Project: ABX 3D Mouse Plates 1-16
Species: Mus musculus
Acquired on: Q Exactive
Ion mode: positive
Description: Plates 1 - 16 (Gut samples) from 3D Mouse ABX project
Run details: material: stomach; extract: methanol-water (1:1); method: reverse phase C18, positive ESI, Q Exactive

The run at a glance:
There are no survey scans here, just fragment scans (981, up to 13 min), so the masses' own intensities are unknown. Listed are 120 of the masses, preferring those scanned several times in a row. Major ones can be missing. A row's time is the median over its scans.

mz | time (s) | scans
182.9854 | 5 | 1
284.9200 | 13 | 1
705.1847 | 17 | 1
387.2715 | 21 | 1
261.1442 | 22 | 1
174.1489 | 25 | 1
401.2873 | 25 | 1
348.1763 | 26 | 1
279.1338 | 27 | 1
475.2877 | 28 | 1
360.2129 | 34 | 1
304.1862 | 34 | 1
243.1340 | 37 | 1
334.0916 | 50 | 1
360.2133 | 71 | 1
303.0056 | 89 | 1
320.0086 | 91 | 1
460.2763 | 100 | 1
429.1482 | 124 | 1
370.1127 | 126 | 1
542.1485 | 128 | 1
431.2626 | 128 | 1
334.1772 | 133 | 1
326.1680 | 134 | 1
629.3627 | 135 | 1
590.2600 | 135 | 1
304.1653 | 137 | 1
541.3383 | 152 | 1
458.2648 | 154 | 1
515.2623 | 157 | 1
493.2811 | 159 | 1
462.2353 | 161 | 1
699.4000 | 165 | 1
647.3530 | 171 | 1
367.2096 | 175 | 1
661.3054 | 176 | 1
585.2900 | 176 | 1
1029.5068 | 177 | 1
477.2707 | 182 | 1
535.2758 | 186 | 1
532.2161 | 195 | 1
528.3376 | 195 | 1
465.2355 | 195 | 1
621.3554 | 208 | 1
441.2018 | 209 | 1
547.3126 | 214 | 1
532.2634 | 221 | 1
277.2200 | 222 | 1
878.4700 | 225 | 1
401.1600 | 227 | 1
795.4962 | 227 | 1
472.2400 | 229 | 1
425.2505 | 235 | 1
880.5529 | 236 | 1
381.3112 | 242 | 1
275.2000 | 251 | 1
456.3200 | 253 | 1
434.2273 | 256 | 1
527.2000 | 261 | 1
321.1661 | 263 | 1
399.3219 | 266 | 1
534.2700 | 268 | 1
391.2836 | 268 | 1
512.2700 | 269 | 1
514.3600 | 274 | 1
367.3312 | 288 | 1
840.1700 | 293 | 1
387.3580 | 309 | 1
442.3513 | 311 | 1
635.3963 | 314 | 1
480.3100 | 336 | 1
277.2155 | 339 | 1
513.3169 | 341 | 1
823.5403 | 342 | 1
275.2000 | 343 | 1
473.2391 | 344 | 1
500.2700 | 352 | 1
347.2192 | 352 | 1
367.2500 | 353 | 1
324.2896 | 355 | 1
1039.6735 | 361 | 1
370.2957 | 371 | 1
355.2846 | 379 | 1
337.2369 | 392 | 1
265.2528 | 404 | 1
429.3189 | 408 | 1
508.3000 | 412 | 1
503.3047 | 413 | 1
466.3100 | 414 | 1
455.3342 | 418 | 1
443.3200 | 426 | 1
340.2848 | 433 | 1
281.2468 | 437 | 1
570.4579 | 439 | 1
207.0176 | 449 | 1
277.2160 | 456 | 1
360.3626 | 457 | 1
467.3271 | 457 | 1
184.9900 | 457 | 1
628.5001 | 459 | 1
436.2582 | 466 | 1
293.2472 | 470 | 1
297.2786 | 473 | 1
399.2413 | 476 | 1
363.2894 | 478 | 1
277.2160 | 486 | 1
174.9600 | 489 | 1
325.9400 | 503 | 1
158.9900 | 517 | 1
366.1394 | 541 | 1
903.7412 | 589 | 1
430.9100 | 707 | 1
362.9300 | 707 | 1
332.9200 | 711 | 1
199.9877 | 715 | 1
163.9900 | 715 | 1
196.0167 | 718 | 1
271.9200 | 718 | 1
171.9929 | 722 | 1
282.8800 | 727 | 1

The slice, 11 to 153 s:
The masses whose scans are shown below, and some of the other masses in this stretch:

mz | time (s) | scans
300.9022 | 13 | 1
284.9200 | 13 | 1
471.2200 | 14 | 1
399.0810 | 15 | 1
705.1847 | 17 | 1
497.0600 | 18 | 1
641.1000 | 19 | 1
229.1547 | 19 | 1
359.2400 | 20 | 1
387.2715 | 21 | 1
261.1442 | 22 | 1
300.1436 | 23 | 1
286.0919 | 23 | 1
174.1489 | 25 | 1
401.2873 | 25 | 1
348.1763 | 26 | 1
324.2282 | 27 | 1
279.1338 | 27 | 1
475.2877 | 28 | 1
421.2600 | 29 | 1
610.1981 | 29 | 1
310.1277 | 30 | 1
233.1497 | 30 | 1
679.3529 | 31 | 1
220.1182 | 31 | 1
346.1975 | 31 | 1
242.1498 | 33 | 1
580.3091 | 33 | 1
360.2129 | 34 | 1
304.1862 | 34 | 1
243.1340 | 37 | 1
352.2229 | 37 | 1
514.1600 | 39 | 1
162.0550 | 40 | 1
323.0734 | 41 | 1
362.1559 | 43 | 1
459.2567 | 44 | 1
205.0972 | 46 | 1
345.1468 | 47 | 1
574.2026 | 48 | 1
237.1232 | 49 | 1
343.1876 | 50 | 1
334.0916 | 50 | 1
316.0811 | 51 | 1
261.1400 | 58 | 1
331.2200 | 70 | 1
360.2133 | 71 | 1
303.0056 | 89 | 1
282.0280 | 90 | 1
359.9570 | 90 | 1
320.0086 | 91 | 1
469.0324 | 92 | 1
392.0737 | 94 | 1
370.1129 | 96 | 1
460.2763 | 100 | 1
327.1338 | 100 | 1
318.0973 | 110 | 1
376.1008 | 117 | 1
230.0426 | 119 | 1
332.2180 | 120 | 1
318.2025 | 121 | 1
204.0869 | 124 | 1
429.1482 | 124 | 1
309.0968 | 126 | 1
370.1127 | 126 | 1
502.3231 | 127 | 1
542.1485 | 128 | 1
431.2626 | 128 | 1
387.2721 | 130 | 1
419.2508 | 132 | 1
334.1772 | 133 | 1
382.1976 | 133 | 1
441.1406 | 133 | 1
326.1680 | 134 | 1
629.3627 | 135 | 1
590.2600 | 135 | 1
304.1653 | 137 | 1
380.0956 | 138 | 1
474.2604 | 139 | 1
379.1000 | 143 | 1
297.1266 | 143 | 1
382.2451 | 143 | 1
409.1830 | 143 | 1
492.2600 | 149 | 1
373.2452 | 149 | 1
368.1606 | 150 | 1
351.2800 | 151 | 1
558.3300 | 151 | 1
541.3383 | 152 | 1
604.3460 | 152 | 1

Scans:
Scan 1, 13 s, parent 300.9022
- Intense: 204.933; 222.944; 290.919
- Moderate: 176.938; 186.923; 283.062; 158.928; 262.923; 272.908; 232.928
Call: Reads as inorganic or metal-containing ion. Estimated probability 0.80.

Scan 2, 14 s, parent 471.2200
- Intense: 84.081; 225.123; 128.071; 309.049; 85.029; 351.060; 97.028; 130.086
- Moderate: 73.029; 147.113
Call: Tentative composition C19H31N6O8+. A better scan would help confirm this. Estimated probability 0.81.
Annotated peaks: m/z 309.049 C13H11NO8+•; m/z 225.123 C11H17N2O3+; m/z 147.113 C6H15N2O2+; m/z 130.086 C6H12NO2+; m/z 128.071 C6H10NO2+; m/z 97.028 C5H5O2+; m/z 85.029 C4H5O2+; m/z 84.081 C5H10N+; m/z 73.029 C3H5O2+

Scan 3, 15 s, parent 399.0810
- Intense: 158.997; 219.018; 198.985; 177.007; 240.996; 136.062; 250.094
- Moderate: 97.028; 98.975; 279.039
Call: Mass differences fit C6H12O6 to 219.018. Low-mass fragments fit 136.062 C5H6N5+, 97.028 C5H5O2+. Formula: undetermined. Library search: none.

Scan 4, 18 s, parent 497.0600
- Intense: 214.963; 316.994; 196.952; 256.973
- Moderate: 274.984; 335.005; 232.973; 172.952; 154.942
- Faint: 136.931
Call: Reads as inorganic or metal-containing ion. Estimated probability 0.80.

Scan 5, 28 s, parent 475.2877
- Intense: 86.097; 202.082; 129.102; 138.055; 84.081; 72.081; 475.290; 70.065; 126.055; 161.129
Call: Low-mass fragments fit 161.129 C7H17N2O2+, 138.055 C7H8NO2+, 129.102 C6H13N2O+, 86.097 C5H12N+, 84.081 C5H10N+, 72.081 C4H10N+, 70.065 C4H8N+. Formula candidates: C20H39N6O7+, score 0.17. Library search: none.

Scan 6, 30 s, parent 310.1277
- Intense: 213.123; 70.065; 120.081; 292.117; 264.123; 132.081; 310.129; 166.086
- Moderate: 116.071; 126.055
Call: Tentative composition C15H20NO6+. Estimated probability 0.78.
Annotated peaks: m/z 310.129 C15H20NO6+ (precursor); m/z 292.117 C15H18NO5+ loss of H2O; m/z 264.123 C14H18NO4+ loss of CH2O2; m/z 166.086 C9H12NO2+ loss of C6H8O4; m/z 132.081 C9H10N+ loss of C6H10O6; m/z 126.055 C6H8NO2+ loss of C9H12O4; m/z 120.081 C8H10N+ loss of C7H10O6; m/z 116.071 C5H10NO2+ loss of C10H10O4; m/z 70.065 C4H8N+

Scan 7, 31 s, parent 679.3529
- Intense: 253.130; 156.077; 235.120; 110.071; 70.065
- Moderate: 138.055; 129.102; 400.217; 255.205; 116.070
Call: Likely formula C29H46N10O9 ([M+H]+, ion C29H47N10O9+). Estimated probability 0.71.
Annotated peaks: m/z 255.205 C10H23N8+; m/z 253.130 C11H17N4O3+; m/z 235.120 C11H15N4O2+; m/z 156.077 C6H10N3O2+; m/z 138.055 C7H8NO2+; m/z 129.102 C6H13N2O+; m/z 116.070 C5H10NO2+; m/z 110.071 C5H8N3+; m/z 70.065 C4H8N+

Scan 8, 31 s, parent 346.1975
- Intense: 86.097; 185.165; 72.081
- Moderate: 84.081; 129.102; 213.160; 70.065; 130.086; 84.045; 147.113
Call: Likely formula C15H27N3O6 ([M+H]+, ion C15H28N3O6+). Estimated probability 0.96. Likely class: Polypeptides.
Candidates for C15H27N3O6 [M+H]+, with the chance of each: 0.11 Val-Leu-Asp, CC(C)CC(NC(=O)C(N)C(C)C)C(=O)NC(CC(=O)O)C(=O)O; 0.05 Val-Ile-Asp, CCC(C)C(NC(=O)C(N)C(C)C)C(=O)NC(CC(=O)O)C(=O)O; 0.03 Leu-Val-Asp, CC(C)CC(N)C(=O)NC(C(=O)NC(CC(=O)O)C(=O)O)C(C)C; 0.81 not listed
Annotated peaks: m/z 213.160 C11H21N2O2+ loss of C4H7NO4; m/z 185.165 C10H21N2O+ loss of C5H7NO5; m/z 147.113 C6H15N2O2+ loss of C9H13NO4; m/z 130.086 C6H12NO2+; m/z 129.102 C6H13N2O+; m/z 86.097 C5H12N+; m/z 84.081 C5H10N+; m/z 84.045 C4H6NO+; m/z 72.081 C4H10N+; m/z 70.065 C4H8N+

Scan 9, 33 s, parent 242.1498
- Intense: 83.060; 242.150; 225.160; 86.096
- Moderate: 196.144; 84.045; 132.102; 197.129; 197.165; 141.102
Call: Likely formula C11H19N3O3 ([M+H]+, ion C11H20N3O3+). Estimated probability 0.81. Likely class: Carboxylic acids and derivatives.
Candidates for C11H19N3O3 [M+H]+, with the chance of each: 0.10 CC(C)CC(NC(=O)C1CCC(N)=N1)C(=O)O (in silico); 0.09 CCC(C)C(NC(=O)C1CCC(N)=N1)C(=O)O (in silico); 0.81 not listed
Annotated peaks: m/z 242.150 C11H20N3O3+ (precursor); m/z 197.129 C10H17N2O2+ loss of CH3NO; m/z 196.144 C10H18N3O+ loss of CH2O2; m/z 141.102 C7H13N2O+ loss of C4H7NO2; m/z 132.102 C6H14NO2+ loss of C5H6N2O; m/z 86.096 C5H12N+ loss of C6H8N2O3; m/z 84.045 C4H6NO+ loss of C7H14N2O2; m/z 83.060 C4H7N2+ loss of C7H13NO3

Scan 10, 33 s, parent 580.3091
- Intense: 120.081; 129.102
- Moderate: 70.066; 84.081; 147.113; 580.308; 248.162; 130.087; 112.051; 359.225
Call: Tentative composition C26H42N7O8+. This ion alone may not settle the call. Estimated probability 0.53.
Annotated peaks: m/z 580.308 C26H42N7O8+ (precursor); m/z 248.162 C11H18N7+; m/z 147.113 C6H15N2O2+; m/z 130.087 C6H12NO2+; m/z 129.102 C6H13N2O+; m/z 120.081 C8H10N+; m/z 112.051 C4H6N3O+; m/z 84.081 C5H10N+; m/z 70.066 C4H8N+

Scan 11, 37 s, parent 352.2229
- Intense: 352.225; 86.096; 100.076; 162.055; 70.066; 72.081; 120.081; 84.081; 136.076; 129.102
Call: Tentative composition C18H30N3O4+. The call may need more than this one scan. Estimated probability 0.58.
Candidates for C18H29N3O4 [M+H]+, with the chance of each: 0.08 CC(=O)NCCCCNCCCNC(=O)CCc1ccc(O)c(O)c1 (in silico); 0.03 CC(=O)NCCCNCCCCNC(=O)CCc1ccc(O)c(O)c1 (in silico); 0.89 not listed
Annotated peaks: m/z 352.225 C18H30N3O4+ (precursor); m/z 162.055 C9H8NO2+ loss of C9H22N2O2; m/z 136.076 C8H10NO+; m/z 129.102 C6H13N2O+; m/z 120.081 C8H10N+; m/z 100.076 C5H10NO+; m/z 86.096 C5H12N+; m/z 84.081 C5H10N+; m/z 72.081 C4H10N+; m/z 70.066 C4H8N+

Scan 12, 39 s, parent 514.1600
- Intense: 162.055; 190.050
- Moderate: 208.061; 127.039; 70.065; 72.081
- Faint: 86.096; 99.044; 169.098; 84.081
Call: Low-mass fragments fit 72.081 C4H10N+, 70.065 C4H8N+. Formula: undetermined. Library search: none.

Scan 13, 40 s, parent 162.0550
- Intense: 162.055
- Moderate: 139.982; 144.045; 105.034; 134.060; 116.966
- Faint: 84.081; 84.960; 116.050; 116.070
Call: Likely formula C9H7NO2 ([M+H]+, ion C9H8NO2+).

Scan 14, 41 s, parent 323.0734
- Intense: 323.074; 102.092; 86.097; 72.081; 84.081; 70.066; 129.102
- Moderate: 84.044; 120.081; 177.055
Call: Low-mass fragments fit 129.102 C6H13N2O+, 120.081 C8H10N+, 102.092 C5H12NO+, 86.097 C5H12N+, 84.081 C5H10N+, 84.044 C4H6NO+, 72.081 C4H10N+, 70.066 C4H8N+. Formula candidates: C11H19N2O5S2+, score 0.14; C7H17N4NaO7P+, score 0.08. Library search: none.

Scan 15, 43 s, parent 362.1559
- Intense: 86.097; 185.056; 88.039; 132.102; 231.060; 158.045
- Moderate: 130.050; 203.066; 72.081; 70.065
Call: Likely formula C14H23N3O8 ([M+H]+, ion C14H24N3O8+). Estimated probability 0.97. Likely class: Polypeptides.
Candidates for C14H23N3O8 [M+H]+, with the chance of each: 0.15 Asp-Asp-Ile, CCC(C)C(NC(=O)C(CC(=O)O)NC(=O)C(N)CC(=O)O)C(=O)O; 0.14 Asp-Asp-Leu, CC(C)CC(NC(=O)C(CC(=O)O)NC(=O)C(N)CC(=O)O)C(=O)O; 0.71 not listed
Annotated peaks: m/z 231.060 C8H11N2O6+ loss of C6H13NO2; m/z 203.066 C7H11N2O5+ loss of C7H13NO3; m/z 185.056 C7H9N2O4+ loss of C7H15NO4; m/z 158.045 C6H8NO4+; m/z 132.102 C6H14NO2+; m/z 130.050 C5H8NO3+; m/z 88.039 C3H6NO2+; m/z 86.097 C5H12N+; m/z 72.081 C4H10N+; m/z 70.065 C4H8N+

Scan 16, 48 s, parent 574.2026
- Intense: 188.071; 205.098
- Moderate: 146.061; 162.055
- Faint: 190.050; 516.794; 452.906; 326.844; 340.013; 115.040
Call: Formula candidates: C27H32N3O11+, score 0.11. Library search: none.

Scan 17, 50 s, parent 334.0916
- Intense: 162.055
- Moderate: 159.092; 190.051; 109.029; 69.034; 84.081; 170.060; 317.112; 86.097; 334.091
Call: Formula candidates: C16H16NO7+, score 0.74. If right, neutral C16H15NO7, [M+H]+. Assuming C16H16NO7+: fragment formulas: 190.051 C10H8NO3+, 170.060 C11H8NO+, 162.055 C9H8NO2+, 109.029 C6H5O2+, 84.081 C5H10N+, 69.034 C4H5O+. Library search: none.

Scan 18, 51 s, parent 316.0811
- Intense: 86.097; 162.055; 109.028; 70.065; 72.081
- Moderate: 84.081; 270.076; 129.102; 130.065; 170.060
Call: Tentative composition C16H14NO6+. Estimated probability 0.69.
Annotated peaks: m/z 270.076 C15H12NO4+ loss of CH2O2; m/z 170.060 C11H8NO+ loss of C5H6O5; m/z 162.055 C9H8NO2+ loss of C7H6O4; m/z 130.065 C9H8N+ loss of C7H6O6; m/z 109.028 C6H5O2+; m/z 70.065 C4H8N+

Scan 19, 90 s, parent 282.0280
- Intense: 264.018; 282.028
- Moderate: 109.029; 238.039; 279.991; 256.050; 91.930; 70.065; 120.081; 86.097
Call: Mass differences fit H2O to 264.018, CO2 to 238.039. Formula candidates: C8H12NO8S+, score 0.85. If right, neutral C8H11NO8S, [M+H]+. Assuming C8H12NO8S+: fragment formulas: 264.018 C8H10NO7S+, 238.039 C7H12NO6S+, 109.029 C6H5O2+, 86.097 C5H12N+, 70.065 C4H8N+. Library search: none.

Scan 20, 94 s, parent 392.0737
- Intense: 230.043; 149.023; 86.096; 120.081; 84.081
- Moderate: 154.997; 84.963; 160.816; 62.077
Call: Low-mass fragments fit 120.081 C8H10N+, 86.096 C5H12N+, 84.081 C5H10N+. Formula candidates: C19H15NNaO7+, score 0.49. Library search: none.

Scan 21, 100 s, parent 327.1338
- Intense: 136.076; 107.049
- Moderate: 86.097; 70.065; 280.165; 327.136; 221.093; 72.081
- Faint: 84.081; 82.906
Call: Likely O=C1NC(Cc2ccc(O)cc2)C(=O)NC1Cc1ccc(O)cc1 or a close isomer (C18H18N2O4, [M+H]+). Estimated probability 0.78. Likely class: Carboxylic acids and derivatives.
Annotated peaks: m/z 327.136 C18H19N2O4+ (precursor); m/z 221.093 C11H13N2O3+ loss of C7H6O; m/z 136.076 C8H10NO+ loss of C10H9NO3; m/z 107.049 C7H7O+; m/z 86.097 C5H12N+; m/z 84.081 C5H10N+; m/z 72.081 C4H10N+; m/z 70.065 C4H8N+

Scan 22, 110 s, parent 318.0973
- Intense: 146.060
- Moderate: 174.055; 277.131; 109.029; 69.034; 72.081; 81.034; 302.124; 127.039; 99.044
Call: Tentative composition C16H16NO6+. Estimated probability 0.82.
Annotated peaks: m/z 174.055 C10H8NO2+ loss of C6H8O4; m/z 146.060 C9H8NO+ loss of C7H8O5; m/z 127.039 C6H7O3+ loss of C10H9NO3; m/z 109.029 C6H5O2+; m/z 99.044 C5H7O2+; m/z 81.034 C5H5O+; m/z 72.081 C4H10N+; m/z 69.034 C4H5O+

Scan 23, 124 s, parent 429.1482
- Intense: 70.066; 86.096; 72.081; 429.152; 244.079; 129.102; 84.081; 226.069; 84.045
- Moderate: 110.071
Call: Mass differences fit C8H13NO5 to 226.069. Low-mass fragments fit 110.071 C5H8N3+, 86.096 C5H12N+, 84.081 C5H10N+, 84.045 C4H6NO+, 72.081 C4H10N+, 70.066 C4H8N+. Formula candidates: C22H25N2O5S+, score 0.47; C16H26N2NaO10+, score 0.28. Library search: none.

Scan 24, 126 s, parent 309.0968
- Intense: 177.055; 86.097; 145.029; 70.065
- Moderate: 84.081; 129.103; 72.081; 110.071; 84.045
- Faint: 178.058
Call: Mass differences fit C5H8O4 to 177.055. Low-mass fragments fit 129.103 C6H13N2O+, 110.071 C5H8N3+, 86.097 C5H12N+, 84.081 C5H10N+, 84.045 C4H6NO+, 72.081 C4H10N+, 70.065 C4H8N+. Formula: undetermined. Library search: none.

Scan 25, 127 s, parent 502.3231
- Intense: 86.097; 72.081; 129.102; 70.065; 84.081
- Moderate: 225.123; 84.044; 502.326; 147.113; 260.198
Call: Low-mass fragments fit 147.113 C6H15N2O2+, 129.102 C6H13N2O+, 86.097 C5H12N+, 84.081 C5H10N+, 84.044 C4H6NO+, 72.081 C4H10N+, 70.065 C4H8N+. Formula candidates: C23H44N5O7+, score 0.15. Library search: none.

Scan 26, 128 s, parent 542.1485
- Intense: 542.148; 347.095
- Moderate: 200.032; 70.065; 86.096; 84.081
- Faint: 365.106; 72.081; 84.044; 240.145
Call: Low-mass fragments fit 86.096 C5H12N+, 84.081 C5H10N+, 84.044 C4H6NO+, 72.081 C4H10N+, 70.065 C4H8N+. Formula candidates: C27H28NO9S+, score 0.20. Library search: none.

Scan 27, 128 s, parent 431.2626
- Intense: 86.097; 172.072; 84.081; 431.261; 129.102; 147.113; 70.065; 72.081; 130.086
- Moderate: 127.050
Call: Low-mass fragments fit 172.072 C6H10N3O3+, 147.113 C6H15N2O2+, 127.050 C5H7N2O2+, 86.097 C5H12N+, 84.081 C5H10N+, 72.081 C4H10N+, 70.065 C4H8N+. Formula: undetermined. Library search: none.

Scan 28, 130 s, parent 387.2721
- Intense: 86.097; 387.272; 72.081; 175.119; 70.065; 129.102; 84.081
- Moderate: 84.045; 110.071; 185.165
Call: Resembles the [M+H]+ spectrum of leucylisoleucylarginine (CCC(C)C(NC(=O)C(N)CC(C)C)C(=O)NC(CCCN=C(N)N)C(=O)O, m/z 401.2871); the precursor differs by -CH2. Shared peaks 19, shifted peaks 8. Likely C17H34N6O4, observed as [M+H]+. Likely change: one CH2 fewer (demethylated form or lower homolog). Treat the relationship as a lead only.
Annotated peaks: m/z 387.272 C17H35N6O4+ (precursor); m/z 185.165 C10H21N2O+; m/z 175.119 C6H15N4O2+; m/z 129.102 C6H13N2O+; m/z 110.071 C5H8N3+; m/z 86.097 C5H12N+; m/z 84.081 C5H10N+; m/z 84.045 C4H6NO+; m/z 72.081 C4H10N+; m/z 70.065 C4H8N+

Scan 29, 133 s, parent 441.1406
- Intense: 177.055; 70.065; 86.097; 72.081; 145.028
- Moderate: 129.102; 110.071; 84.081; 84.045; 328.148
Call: Low-mass fragments fit 110.071 C5H8N3+, 86.097 C5H12N+, 84.081 C5H10N+, 84.045 C4H6NO+, 72.081 C4H10N+, 70.065 C4H8N+. Formula candidates: C21H21N4O7+, score 0.34. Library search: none.

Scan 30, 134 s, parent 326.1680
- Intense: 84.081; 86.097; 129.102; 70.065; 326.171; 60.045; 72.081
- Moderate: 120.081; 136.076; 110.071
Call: Likely formula C13H25N3O5 ([M+Na]+, ion C13H25N3NaO5+). This ion alone may not settle the call. Estimated probability 0.78.
Annotated peaks: m/z 326.171 C13H25N3NaO5+ (precursor); m/z 136.076 C8H10NO+; m/z 129.102 C6H13N2O+ loss of C7H12NNaO4; m/z 120.081 C8H10N+; m/z 110.071 C5H8N3+; m/z 86.097 C5H12N+; m/z 84.081 C5H10N+; m/z 72.081 C4H10N+; m/z 70.065 C4H8N+; m/z 60.045 C2H6NO+

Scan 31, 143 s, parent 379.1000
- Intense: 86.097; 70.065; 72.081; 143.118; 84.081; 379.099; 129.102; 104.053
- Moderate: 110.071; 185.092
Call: Low-mass fragments fit 129.102 C6H13N2O+, 110.071 C5H8N3+, 86.097 C5H12N+, 84.081 C5H10N+, 72.081 C4H10N+, 70.065 C4H8N+. Formula candidates: C12H20N4O8P+, score 0.10. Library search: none.

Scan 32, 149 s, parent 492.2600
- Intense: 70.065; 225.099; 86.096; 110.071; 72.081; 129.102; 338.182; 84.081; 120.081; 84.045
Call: Low-mass fragments fit 129.102 C6H13N2O+, 120.081 C8H10N+, 110.071 C5H8N3+, 86.096 C5H12N+, 84.081 C5H10N+, 84.045 C4H6NO+, 72.081 C4H10N+, 70.065 C4H8N+. Formula candidates: C27H34N5O4+, score 0.10. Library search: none.

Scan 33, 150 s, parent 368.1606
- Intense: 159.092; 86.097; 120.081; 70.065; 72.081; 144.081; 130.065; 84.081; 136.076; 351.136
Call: Likely Tryptophyltyrosine, NC(Cc1c[nH]c2ccccc12)C(=O)NC(Cc1ccc(O)cc1)C(=O)O or a close isomer (C20H21N3O4, [M+H]+). Estimated probability 0.71. Likely class: Carboxylic acids and derivatives.
Annotated peaks: m/z 351.136 C20H19N2O4+ loss of NH3; m/z 159.092 C10H11N2+; m/z 144.081 C10H10N+; m/z 136.076 C8H10NO+; m/z 130.065 C9H8N+; m/z 120.081 C8H10N+; m/z 86.097 C5H12N+; m/z 84.081 C5H10N+; m/z 72.081 C4H10N+; m/z 70.065 C4H8N+

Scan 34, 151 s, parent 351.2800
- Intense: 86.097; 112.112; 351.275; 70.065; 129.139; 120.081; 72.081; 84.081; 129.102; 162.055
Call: Low-mass fragments fit 129.139 C7H17N2+, 129.102 C6H13N2O+, 120.081 C8H10N+, 112.112 C7H14N+, 86.097 C5H12N+, 84.081 C5H10N+, 72.081 C4H10N+, 70.065 C4H8N+. Formula candidates: C24H35N2+, score 0.17. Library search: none.

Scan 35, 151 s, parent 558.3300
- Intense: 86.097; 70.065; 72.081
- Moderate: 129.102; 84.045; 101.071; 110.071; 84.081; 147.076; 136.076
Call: Low-mass fragments fit 147.076 C5H11N2O3+, 136.076 C8H10NO+, 129.102 C6H13N2O+, 110.071 C5H8N3+, 101.071 C4H9N2O+, 86.097 C5H12N+, 84.081 C5H10N+, 84.045 C4H6NO+, 72.081 C4H10N+, 70.065 C4H8N+. Formula: undetermined. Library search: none.

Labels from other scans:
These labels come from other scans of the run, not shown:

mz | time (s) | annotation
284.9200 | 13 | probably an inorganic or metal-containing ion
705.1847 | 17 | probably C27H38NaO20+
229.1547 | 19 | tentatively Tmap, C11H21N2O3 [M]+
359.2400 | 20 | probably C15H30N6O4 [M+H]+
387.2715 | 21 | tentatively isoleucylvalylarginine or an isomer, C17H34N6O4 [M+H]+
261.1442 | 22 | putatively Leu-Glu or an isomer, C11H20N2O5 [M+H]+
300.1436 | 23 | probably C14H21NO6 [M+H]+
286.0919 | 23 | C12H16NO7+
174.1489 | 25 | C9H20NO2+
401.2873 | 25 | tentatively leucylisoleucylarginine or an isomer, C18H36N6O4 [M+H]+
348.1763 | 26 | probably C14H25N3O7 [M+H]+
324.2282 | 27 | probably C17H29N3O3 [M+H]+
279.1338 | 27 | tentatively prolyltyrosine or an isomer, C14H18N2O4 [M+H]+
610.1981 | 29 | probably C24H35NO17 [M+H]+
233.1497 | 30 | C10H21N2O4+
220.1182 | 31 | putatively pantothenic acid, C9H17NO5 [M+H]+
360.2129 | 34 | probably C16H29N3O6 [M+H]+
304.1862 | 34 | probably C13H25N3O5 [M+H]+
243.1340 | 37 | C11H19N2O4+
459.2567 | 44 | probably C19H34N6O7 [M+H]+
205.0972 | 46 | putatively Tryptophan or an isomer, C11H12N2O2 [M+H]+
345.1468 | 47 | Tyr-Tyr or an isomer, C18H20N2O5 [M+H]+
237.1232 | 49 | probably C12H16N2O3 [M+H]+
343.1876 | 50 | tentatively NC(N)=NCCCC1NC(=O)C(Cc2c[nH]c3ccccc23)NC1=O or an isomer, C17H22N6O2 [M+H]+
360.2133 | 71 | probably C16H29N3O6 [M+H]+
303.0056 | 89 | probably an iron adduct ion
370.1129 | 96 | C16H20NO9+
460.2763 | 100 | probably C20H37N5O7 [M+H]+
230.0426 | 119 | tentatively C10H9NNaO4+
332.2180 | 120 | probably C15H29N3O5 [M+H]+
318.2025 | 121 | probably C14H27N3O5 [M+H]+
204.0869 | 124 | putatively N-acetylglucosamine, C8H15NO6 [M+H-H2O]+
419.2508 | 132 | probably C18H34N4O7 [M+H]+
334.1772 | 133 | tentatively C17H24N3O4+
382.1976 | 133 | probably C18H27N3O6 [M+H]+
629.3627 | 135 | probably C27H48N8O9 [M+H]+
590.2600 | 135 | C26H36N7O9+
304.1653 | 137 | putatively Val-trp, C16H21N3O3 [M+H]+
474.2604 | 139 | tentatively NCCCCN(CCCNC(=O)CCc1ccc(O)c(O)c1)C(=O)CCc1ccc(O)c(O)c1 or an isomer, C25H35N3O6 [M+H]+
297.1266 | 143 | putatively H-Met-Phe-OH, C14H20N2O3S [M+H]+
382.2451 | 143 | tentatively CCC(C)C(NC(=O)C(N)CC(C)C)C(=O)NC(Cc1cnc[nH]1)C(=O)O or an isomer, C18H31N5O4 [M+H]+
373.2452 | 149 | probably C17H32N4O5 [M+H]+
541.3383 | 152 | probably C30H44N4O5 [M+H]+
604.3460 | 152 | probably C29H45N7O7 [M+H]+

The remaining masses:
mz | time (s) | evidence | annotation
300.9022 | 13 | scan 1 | probably an inorganic or metal-containing ion
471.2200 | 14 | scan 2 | tentatively C19H31N6O8+
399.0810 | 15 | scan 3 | unlabelled
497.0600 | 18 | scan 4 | probably an inorganic or metal-containing ion
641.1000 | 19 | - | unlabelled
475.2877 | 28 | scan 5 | unlabelled
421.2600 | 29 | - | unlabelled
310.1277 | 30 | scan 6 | tentatively C15H20NO6+
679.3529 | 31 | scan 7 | probably C29H46N10O9 [M+H]+
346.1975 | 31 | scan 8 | probably C15H27N3O6 [M+H]+
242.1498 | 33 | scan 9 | probably C11H19N3O3 [M+H]+
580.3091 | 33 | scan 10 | tentatively C26H42N7O8+
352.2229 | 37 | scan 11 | tentatively C18H30N3O4+
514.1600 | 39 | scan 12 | unlabelled
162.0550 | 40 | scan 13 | probably C9H7NO2 [M+H]+
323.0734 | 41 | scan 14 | unlabelled
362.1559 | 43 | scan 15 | probably C14H23N3O8 [M+H]+
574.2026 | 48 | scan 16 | unlabelled
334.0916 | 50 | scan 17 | unlabelled
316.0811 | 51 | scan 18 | tentatively C16H14NO6+
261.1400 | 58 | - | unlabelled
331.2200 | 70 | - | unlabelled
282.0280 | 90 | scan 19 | unlabelled
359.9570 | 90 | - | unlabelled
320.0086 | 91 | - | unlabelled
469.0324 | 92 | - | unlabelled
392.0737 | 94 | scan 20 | unlabelled
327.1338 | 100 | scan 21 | likely O=C1NC(Cc2ccc(O)cc2)C(=O)NC1Cc1ccc(O)cc1 or an isomer, C18H18N2O4 [M+H]+
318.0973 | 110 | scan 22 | tentatively C16H16NO6+
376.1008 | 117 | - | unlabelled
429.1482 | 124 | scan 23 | unlabelled
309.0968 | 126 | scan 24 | unlabelled
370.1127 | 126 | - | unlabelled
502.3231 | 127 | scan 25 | unlabelled
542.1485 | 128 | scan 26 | unlabelled
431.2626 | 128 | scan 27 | unlabelled
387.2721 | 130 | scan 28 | probably C17H34N6O4 [M+H]+
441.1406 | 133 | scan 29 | unlabelled
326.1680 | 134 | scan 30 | probably C13H25N3O5 [M+Na]+
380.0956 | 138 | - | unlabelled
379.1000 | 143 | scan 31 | unlabelled
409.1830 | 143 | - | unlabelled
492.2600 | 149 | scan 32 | unlabelled
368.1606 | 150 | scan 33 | likely Tryptophyltyrosine or an isomer, C20H21N3O4 [M+H]+
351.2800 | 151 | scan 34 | unlabelled
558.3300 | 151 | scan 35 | unlabelled